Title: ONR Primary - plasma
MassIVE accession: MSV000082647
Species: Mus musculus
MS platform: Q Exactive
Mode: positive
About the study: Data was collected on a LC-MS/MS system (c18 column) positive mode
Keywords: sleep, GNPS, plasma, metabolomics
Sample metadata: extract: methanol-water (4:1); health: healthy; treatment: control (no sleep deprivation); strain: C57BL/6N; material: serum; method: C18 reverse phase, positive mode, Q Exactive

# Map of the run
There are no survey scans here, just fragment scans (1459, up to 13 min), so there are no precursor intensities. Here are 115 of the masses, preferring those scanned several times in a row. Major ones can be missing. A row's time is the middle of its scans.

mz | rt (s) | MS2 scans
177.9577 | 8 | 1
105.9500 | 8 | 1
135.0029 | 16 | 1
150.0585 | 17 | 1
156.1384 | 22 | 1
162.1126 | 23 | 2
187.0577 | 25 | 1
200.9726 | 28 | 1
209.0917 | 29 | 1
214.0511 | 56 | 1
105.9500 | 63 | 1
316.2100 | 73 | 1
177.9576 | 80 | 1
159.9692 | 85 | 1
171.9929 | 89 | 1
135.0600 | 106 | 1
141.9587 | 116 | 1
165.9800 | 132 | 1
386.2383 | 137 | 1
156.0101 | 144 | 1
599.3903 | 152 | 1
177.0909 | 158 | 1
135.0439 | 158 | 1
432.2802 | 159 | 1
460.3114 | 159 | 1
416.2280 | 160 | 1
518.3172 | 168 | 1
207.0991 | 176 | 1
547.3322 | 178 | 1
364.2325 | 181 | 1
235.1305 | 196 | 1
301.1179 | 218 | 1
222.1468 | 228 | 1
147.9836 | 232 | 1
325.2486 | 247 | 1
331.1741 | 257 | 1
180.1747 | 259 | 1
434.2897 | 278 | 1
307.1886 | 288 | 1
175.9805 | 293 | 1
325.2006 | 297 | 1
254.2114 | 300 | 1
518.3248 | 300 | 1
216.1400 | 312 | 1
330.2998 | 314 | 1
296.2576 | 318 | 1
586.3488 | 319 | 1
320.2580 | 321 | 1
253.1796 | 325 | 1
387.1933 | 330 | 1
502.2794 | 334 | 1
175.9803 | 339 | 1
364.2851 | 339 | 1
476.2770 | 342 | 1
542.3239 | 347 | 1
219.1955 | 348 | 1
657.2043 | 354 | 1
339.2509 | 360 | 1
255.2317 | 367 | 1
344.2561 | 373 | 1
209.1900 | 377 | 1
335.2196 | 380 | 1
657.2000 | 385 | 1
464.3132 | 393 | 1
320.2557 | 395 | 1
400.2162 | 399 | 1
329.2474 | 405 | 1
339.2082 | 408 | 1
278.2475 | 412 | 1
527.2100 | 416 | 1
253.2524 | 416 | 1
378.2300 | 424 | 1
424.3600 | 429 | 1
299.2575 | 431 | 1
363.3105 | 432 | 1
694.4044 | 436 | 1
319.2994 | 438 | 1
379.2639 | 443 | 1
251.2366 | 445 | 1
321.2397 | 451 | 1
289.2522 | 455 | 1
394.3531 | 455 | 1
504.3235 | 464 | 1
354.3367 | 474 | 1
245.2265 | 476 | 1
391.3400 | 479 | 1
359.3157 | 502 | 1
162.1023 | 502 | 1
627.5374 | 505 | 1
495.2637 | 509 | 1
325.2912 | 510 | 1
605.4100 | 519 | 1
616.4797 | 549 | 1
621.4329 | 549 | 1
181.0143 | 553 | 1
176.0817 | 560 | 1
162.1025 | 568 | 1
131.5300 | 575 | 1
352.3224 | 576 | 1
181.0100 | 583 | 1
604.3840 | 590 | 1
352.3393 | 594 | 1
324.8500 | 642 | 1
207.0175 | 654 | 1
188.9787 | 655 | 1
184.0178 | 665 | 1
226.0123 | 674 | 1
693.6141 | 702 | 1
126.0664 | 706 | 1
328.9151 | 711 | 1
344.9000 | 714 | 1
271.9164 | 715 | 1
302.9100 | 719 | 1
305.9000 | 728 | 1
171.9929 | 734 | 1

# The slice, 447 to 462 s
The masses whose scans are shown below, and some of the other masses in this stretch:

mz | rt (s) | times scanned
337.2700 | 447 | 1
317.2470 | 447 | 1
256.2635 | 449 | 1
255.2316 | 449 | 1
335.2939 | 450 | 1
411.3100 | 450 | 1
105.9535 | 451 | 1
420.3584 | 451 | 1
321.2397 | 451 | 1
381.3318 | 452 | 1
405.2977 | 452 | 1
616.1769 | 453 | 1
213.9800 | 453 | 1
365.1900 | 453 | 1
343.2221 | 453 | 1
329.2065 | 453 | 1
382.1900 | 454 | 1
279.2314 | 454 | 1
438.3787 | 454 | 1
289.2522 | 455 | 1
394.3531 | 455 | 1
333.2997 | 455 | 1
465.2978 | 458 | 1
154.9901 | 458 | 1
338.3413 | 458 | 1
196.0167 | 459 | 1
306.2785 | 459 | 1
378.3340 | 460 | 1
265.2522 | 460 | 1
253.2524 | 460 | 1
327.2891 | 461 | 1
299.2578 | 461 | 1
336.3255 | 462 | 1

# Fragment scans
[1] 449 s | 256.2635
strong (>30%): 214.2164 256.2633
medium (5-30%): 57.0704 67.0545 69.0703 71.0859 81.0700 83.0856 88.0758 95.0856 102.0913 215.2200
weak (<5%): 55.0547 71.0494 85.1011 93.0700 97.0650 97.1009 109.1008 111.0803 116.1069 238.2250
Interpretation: Tentatively amylamine-C11:0, CCCCCCCCCCC(=O)NCCCCC or a related isomer (C16H33NO, [M+H]+). (p = 0.54). Class: Fatty Acyls.
Annotated peaks: 55.0547 C4H7+; 57.0704 C4H9+; 67.0545 C5H7+; 69.0703 C5H9+; 71.0494 C4H7O+; 71.0859 C5H11+; 81.0700 C6H9+; 83.0856 C6H11+; 85.1011 C6H13+; 88.0758 C4H10NO+; 93.0700 C7H9+; 95.0856 C7H11+; 97.0650 C6H9O+; 97.1009 C7H13+; 102.0913 C5H12NO+; 109.1008 C8H13+; 111.0803 C7H11O+; 116.1069 C6H14NO+; 214.2164 C13H28NO+ (C3H6 lost); 256.2633 C16H34NO+ precursor

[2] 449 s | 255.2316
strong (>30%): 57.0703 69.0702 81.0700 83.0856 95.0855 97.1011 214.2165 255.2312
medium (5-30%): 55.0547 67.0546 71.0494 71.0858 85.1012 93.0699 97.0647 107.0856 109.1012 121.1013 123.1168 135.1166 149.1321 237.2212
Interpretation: Composition C16H31O2+; not identified further. (p = 1.00). Class: Fatty Acyls.
Annotated peaks: 55.0547 C4H7+; 57.0703 C4H9+; 67.0546 C5H7+; 69.0702 C5H9+; 71.0494 C4H7O+; 71.0858 C5H11+; 81.0700 C6H9+; 83.0856 C6H11+; 85.1012 C6H13+; 93.0699 C7H9+; 95.0855 C7H11+; 97.0647 C6H9O+; 97.1011 C7H13+; 107.0856 C8H11+; 109.1012 C8H13+; 121.1013 C9H13+; 123.1168 C9H15+; 135.1166 C10H15+; 237.2212 C16H29O+ (H2O lost); 255.2312 C16H31O2+ precursor

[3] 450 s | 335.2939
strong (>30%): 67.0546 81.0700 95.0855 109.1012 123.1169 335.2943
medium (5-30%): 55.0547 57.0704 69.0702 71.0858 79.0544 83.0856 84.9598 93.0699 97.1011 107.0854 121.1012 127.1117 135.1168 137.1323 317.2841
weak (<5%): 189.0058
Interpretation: Composition C22H39O2+; not identified further. (p = 1.00). Class: Fatty Acyls.
Annotated peaks: 55.0547 C4H7+; 57.0704 C4H9+; 67.0546 C5H7+; 69.0702 C5H9+; 71.0858 C5H11+; 79.0544 C6H7+; 81.0700 C6H9+; 83.0856 C6H11+; 93.0699 C7H9+; 95.0855 C7H11+; 97.1011 C7H13+; 107.0854 C8H11+; 109.1012 C8H13+; 121.1012 C9H13+; 123.1169 C9H15+; 127.1117 C8H15O+; 135.1168 C10H15+; 137.1323 C10H17+; 317.2841 C22H37O+ (H2O lost); 335.2943 C22H39O2+ precursor

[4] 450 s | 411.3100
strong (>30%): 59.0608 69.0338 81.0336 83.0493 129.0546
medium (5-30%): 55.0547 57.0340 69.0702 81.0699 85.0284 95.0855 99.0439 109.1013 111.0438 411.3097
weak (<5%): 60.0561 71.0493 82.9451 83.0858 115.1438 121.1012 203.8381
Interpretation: Tentatively Sorbitan monooleate, CCCCCCCCC=CCCCCCCCC(=O)OCC(O)C1OCC(O)C1O or a related isomer (C24H44O6, [M+H-H2O]+). (p = 0.52).
Structure candidates, most likely first: Sorbitan monooleate, CCCCCCCCC=CCCCCCCCC(=O)OCC(O)C1OCC(O)C1O as [M+H-H2O]+: 0.42; CCCCCCCCC=CCCCCCCCC(=O)OC1COC2C(O)COC12 as [M+H]+: 0.22; CCCCCCCCC=CCCCCCCCC(=O)OC(CO)C1OCC(O)C1O as [M+H-H2O]+: 0.05; none of these: 0.31
Annotated peaks: 55.0547 C4H7+; 57.0340 C3H5O+; 69.0338 C4H5O+; 69.0702 C5H9+; 71.0493 C4H7O+; 81.0336 C5H5O+; 81.0699 C6H9+; 83.0493 C5H7O+; 83.0858 C6H11+; 85.0284 C4H5O2+; 95.0855 C7H11+; 99.0439 C5H7O2+; 109.1013 C8H13+; 111.0438 C6H7O2+; 121.1012 C9H13+; 129.0546 C6H9O3+; 411.3097 C24H43O5+ precursor

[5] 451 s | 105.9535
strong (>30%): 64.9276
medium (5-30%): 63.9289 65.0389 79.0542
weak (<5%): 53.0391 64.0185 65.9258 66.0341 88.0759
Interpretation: Likely inorganic or metal-containing ion. A better scan would help confirm this. (p = 0.78)

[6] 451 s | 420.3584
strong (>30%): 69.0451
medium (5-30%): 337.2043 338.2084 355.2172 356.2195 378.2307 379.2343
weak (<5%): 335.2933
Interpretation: Small ions: 69.0451 C3H5N2+. Ranked ion formulas (unconfirmed): C25H46N3O2+, score 0.15. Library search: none.

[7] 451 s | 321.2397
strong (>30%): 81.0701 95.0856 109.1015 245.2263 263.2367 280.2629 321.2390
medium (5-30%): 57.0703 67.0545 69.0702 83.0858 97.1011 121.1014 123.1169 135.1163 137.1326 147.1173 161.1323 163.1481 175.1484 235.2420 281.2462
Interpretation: Ion formula probably C18H34NaO3+. Another ion of the same compound would help confirm this. (p = 0.73).
Annotated peaks: 57.0703 C4H9+; 67.0545 C5H7+; 69.0702 C5H9+; 81.0701 C6H9+; 83.0858 C6H11+; 95.0856 C7H11+; 97.1011 C7H13+; 109.1015 C8H13+; 121.1014 C9H13+; 123.1169 C9H15+; 135.1163 C10H15+; 137.1326 C10H17+; 147.1173 C11H15+; 161.1323 C12H17+; 163.1481 C12H19+; 175.1484 C13H19+; 235.2420 C17H31+ (CH3NaO3 lost); 245.2263 C18H29+; 263.2367 C18H31O+; 321.2390 C18H34NaO3+ precursor

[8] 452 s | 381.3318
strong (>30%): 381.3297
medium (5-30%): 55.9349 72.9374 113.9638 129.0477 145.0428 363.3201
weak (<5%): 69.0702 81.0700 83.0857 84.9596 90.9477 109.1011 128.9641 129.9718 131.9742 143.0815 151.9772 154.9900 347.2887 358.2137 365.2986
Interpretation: Small ions: 143.0815 C6H11N2O2+, 109.1011 C8H13+, 83.0857 C6H11+, 81.0700 C6H9+, 69.0702 C5H9+. No formula scored well. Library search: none.

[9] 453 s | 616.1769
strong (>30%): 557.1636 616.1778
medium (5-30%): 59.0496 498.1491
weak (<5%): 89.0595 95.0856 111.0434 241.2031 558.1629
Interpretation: Small ions: 95.0856 C7H11+, 89.0595 C4H9O2+, 59.0496 C3H7O+. Ranked ion formulas (unconfirmed): C28H30N3O13+, score 0.26. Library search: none.

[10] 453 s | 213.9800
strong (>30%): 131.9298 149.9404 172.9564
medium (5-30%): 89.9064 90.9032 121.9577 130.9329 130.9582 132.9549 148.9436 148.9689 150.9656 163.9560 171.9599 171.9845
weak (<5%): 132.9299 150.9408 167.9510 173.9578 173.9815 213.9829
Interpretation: Likely inorganic or metal-containing ion. (p = 0.80)

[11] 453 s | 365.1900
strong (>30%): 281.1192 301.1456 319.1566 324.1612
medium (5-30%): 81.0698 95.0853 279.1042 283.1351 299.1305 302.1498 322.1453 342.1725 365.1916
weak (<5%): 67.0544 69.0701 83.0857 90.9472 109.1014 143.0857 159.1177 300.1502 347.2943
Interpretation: Small ions: 95.0853 C7H11+, 81.0698 C6H9+. No formula scored well. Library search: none.

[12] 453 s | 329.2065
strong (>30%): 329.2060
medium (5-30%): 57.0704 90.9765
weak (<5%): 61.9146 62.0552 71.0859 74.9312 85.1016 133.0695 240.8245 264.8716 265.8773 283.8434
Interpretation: Small ions: 85.1016 C6H13+, 71.0859 C5H11+, 57.0704 C4H9+. No formula scored well. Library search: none.

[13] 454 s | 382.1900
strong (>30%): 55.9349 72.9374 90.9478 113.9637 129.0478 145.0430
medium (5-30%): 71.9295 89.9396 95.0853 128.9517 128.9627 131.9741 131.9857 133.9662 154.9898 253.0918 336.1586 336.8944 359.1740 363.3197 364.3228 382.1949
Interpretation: Small ions: 95.0853 C7H11+. No formula scored well. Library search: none.

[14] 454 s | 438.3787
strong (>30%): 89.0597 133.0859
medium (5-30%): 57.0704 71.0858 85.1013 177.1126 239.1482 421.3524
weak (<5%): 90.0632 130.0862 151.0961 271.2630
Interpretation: C23H52NO6+; most likely C23H48O6 as [M+NH4]+. No structure assigned. (p = 0.99). Class: Organooxygen compounds.
Annotated peaks: 57.0704 C4H9+; 71.0858 C5H11+; 85.1013 C6H13+; 151.0961 C6H15O4+; 239.1482 C10H23O6+; 421.3524 C23H49O6+ (NH3 lost)

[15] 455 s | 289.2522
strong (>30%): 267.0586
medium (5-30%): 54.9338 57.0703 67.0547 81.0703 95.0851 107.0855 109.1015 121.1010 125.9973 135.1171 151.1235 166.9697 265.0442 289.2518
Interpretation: Ion formula probably C20H33O+. Much of the strong signal is not assigned to this ion.

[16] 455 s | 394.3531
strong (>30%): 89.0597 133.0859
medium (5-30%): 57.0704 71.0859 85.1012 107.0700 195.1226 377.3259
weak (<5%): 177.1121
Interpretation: C21H48NO5+; most likely C21H44O5 as [M+NH4]+. No structure assigned. (p = 0.98). Class: Organooxygen compounds.
Annotated peaks: 57.0704 C4H9+; 71.0859 C5H11+; 85.1012 C6H13+; 107.0700 C4H11O3+; 195.1226 C8H19O5+; 377.3259 C21H45O5+ (NH3 lost)

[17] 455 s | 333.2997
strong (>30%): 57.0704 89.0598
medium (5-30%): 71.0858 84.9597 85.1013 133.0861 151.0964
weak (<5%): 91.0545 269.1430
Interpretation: Tentatively 2-[2-(2-tridecoxyethoxy)ethoxy]ethanol, CCCCCCCCCCCCCOCCOCCOCCO or a related isomer (C19H40O4, [M+H]+). (p = 0.63). Class: Organooxygen compounds.
Annotated peaks: 57.0704 C4H9+; 71.0858 C5H11+; 85.1013 C6H13+; 91.0545 C7H7+; 151.0964 C6H15O4+

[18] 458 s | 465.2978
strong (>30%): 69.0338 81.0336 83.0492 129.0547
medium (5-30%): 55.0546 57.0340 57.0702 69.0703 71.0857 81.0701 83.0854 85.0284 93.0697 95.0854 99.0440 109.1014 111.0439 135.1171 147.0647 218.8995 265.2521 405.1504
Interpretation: Ranked ion formulas (unconfirmed): C23H46O7P+, score 0.55; C30H41O4+, score 0.19. Top candidate: [M+H]+ of C23H45O7P. Assuming C23H46O7P+: fragment formulas: 265.2521 C18H33O+, 147.0647 C6H11O4+, 135.1171 C10H15+, 129.0547 C6H9O3+, 111.0439 C6H7O2+, 109.1014 C8H13+, 99.0440 C5H7O2+, 95.0854 C7H11+, 93.0697 C7H9+, 85.0284 C4H5O2+, 83.0854 C6H11+, 83.0492 C5H7O+, 81.0701 C6H9+, 81.0336 C5H5O+, 71.0857 C5H11+, 69.0703 C5H9+, 69.0338 C4H5O+, 57.0702 C4H9+, 57.0340 C3H5O+, 55.0546 C4H7+. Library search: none.

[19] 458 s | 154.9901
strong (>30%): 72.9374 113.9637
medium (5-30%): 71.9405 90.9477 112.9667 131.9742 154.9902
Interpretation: Likely inorganic or metal-containing ion. (p = 0.80)

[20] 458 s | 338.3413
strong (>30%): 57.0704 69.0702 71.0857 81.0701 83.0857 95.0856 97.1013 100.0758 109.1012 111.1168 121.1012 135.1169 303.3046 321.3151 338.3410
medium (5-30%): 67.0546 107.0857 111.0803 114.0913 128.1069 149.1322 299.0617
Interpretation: C22H44NO+; most likely C22H43NO as [M+H]+. No structure assigned. (p = 0.94). Class: Fatty Acyls.
Annotated peaks: 57.0704 C4H9+; 67.0546 C5H7+; 69.0702 C5H9+; 71.0857 C5H11+; 81.0701 C6H9+; 83.0857 C6H11+; 95.0856 C7H11+; 97.1013 C7H13+; 100.0758 C5H10NO+; 107.0857 C8H11+; 109.1012 C8H13+; 111.0803 C7H11O+; 111.1168 C8H15+; 114.0913 C6H12NO+; 121.1012 C9H13+; 128.1069 C7H14NO+; 135.1169 C10H15+; 149.1322 C11H17+; 303.3046 C22H39+ (H2O + NH3 lost); 321.3151 C22H41O+ (NH3 lost); 338.3410 C22H44NO+ precursor

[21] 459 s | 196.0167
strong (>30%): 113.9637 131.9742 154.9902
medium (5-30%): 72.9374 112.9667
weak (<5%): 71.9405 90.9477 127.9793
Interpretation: Likely inorganic or metal-containing ion. (p = 0.80)

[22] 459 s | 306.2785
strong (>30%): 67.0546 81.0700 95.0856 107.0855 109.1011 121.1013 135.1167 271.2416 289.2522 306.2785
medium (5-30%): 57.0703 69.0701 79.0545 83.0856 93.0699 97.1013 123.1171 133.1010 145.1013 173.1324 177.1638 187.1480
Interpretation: Composition C20H36NO+; not identified further. (p = 0.99).
Annotated peaks: 57.0703 C4H9+; 67.0546 C5H7+; 69.0701 C5H9+; 79.0545 C6H7+; 81.0700 C6H9+; 83.0856 C6H11+; 93.0699 C7H9+; 95.0856 C7H11+; 97.1013 C7H13+; 107.0855 C8H11+; 109.1011 C8H13+; 121.1013 C9H13+; 123.1171 C9H15+; 133.1010 C10H13+; 135.1167 C10H15+; 145.1013 C11H13+; 177.1638 C13H21+; 271.2416 C20H31+ (H2O + NH3 lost); 289.2522 C20H33O+ (NH3 lost); 306.2785 C20H36NO+ precursor

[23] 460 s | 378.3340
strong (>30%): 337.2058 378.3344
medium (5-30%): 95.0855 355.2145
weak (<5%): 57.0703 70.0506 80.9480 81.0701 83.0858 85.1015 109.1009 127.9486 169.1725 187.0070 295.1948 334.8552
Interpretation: Small ions: 109.1009 C8H13+, 95.0855 C7H11+, 85.1015 C6H13+, 83.0858 C6H11+, 81.0701 C6H9+, 57.0703 C4H9+. No formula scored well. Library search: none.

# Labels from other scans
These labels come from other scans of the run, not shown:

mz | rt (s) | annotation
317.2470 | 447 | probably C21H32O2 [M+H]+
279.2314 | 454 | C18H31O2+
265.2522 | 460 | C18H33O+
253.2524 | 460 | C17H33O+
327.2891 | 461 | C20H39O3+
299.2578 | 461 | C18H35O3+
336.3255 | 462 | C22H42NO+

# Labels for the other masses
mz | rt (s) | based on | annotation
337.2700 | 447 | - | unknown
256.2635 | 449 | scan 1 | tentatively amylamine-C11:0 or an isomer, C16H33NO [M+H]+
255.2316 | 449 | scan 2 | C16H31O2+
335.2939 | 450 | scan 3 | C22H39O2+
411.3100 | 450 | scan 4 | tentatively Sorbitan monooleate or an isomer, C24H44O6 [M+H-H2O]+, usually a lab contaminant
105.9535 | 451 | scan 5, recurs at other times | probably an inorganic or metal-containing ion (perhaps background, or a peak's tail)
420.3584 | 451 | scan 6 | unknown
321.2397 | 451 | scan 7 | tentatively C18H34NaO3+
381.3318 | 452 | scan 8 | unknown
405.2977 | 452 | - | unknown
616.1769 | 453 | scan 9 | unknown
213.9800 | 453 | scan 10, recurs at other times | probably an inorganic or metal-containing ion (perhaps background, or a peak's tail)
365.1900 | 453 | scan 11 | unknown
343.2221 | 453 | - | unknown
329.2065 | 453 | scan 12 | unknown
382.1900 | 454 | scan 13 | unknown
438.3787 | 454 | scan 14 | probably C23H48O6 [M+NH4]+
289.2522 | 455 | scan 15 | tentatively C20H33O+ (the spectrum may be mixed)
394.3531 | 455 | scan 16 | probably C21H44O5 [M+NH4]+
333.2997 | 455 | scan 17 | tentatively 2-[2-(2-tridecoxyethoxy)ethoxy]ethanol or an isomer, C19H40O4 [M+H]+, usually a lab contaminant
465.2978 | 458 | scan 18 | unknown
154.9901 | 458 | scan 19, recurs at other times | probably an inorganic or metal-containing ion (perhaps background, or a peak's tail)
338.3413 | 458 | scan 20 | probably C22H43NO [M+H]+
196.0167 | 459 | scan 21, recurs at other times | probably an inorganic or metal-containing ion (perhaps background, or a peak's tail)
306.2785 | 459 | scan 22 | C20H36NO+
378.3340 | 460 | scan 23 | unknown